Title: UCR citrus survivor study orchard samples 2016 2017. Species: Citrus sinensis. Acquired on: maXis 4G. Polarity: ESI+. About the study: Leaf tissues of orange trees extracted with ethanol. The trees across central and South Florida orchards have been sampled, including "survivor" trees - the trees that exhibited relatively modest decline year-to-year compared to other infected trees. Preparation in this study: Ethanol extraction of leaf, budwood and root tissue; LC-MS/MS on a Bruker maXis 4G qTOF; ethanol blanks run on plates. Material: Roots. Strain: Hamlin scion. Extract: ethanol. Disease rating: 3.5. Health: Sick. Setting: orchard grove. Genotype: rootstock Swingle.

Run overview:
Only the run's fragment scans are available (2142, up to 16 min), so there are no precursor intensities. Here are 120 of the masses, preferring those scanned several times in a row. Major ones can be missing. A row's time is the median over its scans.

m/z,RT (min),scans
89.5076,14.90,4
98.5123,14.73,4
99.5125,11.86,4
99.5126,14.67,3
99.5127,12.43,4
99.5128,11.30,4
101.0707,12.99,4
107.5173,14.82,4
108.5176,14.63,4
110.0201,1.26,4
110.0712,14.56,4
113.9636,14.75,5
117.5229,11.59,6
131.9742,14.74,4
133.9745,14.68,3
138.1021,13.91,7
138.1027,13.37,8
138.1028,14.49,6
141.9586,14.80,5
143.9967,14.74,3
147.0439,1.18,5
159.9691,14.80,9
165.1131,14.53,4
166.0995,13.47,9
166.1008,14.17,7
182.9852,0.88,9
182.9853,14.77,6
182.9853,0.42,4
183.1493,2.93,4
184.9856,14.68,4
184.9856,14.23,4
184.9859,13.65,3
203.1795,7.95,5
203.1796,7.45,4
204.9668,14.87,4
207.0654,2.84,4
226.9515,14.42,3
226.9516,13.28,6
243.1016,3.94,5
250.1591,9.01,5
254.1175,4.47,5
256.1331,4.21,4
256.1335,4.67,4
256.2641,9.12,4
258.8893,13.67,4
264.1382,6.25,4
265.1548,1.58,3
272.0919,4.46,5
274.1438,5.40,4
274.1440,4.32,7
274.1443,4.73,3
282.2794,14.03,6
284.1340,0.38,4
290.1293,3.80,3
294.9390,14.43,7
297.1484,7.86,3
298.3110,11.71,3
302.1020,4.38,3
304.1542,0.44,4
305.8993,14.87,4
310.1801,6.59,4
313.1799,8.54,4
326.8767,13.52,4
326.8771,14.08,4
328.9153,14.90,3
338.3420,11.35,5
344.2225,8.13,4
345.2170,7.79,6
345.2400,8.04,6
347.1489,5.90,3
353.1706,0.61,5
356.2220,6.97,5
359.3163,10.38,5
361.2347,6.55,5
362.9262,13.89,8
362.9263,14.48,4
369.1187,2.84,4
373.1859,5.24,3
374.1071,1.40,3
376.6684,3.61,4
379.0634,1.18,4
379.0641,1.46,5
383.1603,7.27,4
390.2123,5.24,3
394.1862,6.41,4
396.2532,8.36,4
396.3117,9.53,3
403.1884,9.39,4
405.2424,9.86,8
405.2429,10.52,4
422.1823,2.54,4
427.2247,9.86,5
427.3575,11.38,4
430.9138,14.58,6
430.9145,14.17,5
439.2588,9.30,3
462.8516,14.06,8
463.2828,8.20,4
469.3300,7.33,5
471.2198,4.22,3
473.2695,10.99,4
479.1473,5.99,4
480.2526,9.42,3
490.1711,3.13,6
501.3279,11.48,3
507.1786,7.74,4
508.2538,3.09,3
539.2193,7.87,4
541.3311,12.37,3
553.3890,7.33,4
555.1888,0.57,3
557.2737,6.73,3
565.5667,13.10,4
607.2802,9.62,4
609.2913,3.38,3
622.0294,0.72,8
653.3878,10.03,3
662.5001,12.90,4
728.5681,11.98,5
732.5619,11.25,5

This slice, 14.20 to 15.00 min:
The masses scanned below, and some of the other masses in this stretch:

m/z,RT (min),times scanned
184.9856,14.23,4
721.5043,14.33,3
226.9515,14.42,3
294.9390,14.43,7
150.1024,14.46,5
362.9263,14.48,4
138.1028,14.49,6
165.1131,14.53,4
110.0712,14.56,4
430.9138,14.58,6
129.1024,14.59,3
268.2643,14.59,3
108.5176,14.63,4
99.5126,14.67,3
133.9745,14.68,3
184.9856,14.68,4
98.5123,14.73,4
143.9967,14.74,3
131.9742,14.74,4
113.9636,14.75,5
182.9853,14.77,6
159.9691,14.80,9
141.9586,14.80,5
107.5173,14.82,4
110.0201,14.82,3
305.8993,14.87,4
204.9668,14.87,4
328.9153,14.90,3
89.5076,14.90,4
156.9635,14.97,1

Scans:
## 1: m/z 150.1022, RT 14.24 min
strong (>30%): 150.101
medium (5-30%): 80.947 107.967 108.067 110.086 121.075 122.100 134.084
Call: Best ion formula, uncertain: C8H12N3+. This scan alone may not settle the call.

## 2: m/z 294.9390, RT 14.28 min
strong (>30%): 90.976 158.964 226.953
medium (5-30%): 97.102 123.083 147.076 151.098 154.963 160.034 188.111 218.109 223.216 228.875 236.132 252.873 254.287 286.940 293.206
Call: Likely salt cluster ion. Confidence 0.80.

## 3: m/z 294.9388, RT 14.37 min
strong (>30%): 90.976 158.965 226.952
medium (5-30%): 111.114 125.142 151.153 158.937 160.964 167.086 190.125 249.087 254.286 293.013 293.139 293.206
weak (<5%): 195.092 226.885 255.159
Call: Likely salt cluster ion. Confidence 0.80.

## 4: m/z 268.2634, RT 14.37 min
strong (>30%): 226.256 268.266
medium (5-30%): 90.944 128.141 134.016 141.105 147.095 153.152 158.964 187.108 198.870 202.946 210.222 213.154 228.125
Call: Best ion formula, uncertain: C17H34NO+. This scan alone may not settle the call.

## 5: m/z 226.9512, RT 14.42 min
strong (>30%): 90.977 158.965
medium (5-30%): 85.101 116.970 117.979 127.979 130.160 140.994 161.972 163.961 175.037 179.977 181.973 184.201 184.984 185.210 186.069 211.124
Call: Likely salt cluster ion. Confidence 0.80.

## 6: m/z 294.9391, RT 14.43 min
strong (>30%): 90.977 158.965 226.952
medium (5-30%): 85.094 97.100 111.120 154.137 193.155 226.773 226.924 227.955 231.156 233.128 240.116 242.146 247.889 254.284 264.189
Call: Likely salt cluster ion. Confidence 0.80.

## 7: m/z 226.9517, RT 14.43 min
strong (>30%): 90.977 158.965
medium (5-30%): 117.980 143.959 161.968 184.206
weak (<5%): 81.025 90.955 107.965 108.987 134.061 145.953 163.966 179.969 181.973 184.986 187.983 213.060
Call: Likely salt cluster ion. Confidence 0.80.

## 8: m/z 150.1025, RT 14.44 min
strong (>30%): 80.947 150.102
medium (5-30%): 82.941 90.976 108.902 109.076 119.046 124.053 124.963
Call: Composition C8H12N3+; not identified further. This scan alone may not settle the call.

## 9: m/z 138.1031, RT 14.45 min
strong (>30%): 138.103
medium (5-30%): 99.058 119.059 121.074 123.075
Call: Composition C7H12N3+; not identified further. This scan alone may not settle the call.

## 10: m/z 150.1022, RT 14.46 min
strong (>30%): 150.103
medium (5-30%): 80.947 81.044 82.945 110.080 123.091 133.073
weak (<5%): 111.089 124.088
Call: Best ion formula, uncertain: C8H12N3+. This scan alone may not settle the call.

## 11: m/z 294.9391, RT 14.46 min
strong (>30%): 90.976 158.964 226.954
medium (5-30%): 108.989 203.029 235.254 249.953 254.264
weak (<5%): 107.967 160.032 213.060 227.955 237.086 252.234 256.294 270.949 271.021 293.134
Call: Likely salt cluster ion. Confidence 0.80.

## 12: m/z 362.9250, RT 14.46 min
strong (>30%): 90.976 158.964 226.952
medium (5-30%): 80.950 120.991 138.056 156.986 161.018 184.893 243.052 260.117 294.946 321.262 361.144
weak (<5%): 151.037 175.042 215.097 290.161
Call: Likely salt cluster ion. Confidence 0.80.

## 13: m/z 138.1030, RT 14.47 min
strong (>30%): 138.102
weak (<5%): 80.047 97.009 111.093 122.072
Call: C7H12N3+; most likely C7H11N3 as [M+H]+. No structure assigned. Confidence 0.90.
Peak assignments: m/z 138.102 precursor; m/z 122.072 C6H8N3+ loss of CH4; m/z 111.093 C6H11N2+ loss of HCN
Candidates for C7H11N3 [M+H]+, with the chance of each: 5-N,5-N-dimethylpyridine-2,5-diamine, CN(C)c1ccc(N)nc1, p=18%; 4,5-di(ethylidene)-1H-imidazol-2-amine, CC=c1nc(N)[nH]c1=CC, p=6%; 2,4-dimethylpyridine-3,5-diamine, Cc1ncc(N)c(C)c1N, p=4%; other, p=72%

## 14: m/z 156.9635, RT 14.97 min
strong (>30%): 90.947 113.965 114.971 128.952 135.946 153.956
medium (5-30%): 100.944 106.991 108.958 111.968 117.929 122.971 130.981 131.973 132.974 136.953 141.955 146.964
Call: Likely inorganic or metal-containing ion. This scan alone may not settle the call. Confidence 0.62.

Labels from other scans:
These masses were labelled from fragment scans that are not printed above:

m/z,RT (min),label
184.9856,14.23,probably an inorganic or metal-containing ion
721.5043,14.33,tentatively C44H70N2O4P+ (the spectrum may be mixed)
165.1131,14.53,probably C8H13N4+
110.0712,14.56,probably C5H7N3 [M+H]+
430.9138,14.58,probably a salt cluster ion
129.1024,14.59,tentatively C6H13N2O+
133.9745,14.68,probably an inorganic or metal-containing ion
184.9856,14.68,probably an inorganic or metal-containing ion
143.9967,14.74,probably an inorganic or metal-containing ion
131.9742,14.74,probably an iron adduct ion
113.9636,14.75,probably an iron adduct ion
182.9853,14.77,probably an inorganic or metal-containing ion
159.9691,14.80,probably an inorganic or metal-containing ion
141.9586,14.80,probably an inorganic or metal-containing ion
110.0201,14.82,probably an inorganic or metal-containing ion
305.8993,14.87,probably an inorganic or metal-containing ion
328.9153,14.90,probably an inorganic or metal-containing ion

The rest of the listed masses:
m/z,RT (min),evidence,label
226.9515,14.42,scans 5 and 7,probably a salt cluster ion
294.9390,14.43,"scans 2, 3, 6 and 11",probably a salt cluster ion
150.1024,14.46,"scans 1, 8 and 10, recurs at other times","tentatively C8H12N3+ (perhaps background, or a peak's tail)"
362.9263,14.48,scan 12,probably a salt cluster ion
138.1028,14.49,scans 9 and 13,probably C7H11N3 [M+H]+
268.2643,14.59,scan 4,tentatively C17H34NO+
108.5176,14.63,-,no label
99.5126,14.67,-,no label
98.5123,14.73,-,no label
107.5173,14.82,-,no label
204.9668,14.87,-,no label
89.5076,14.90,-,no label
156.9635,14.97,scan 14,probably an inorganic or metal-containing ion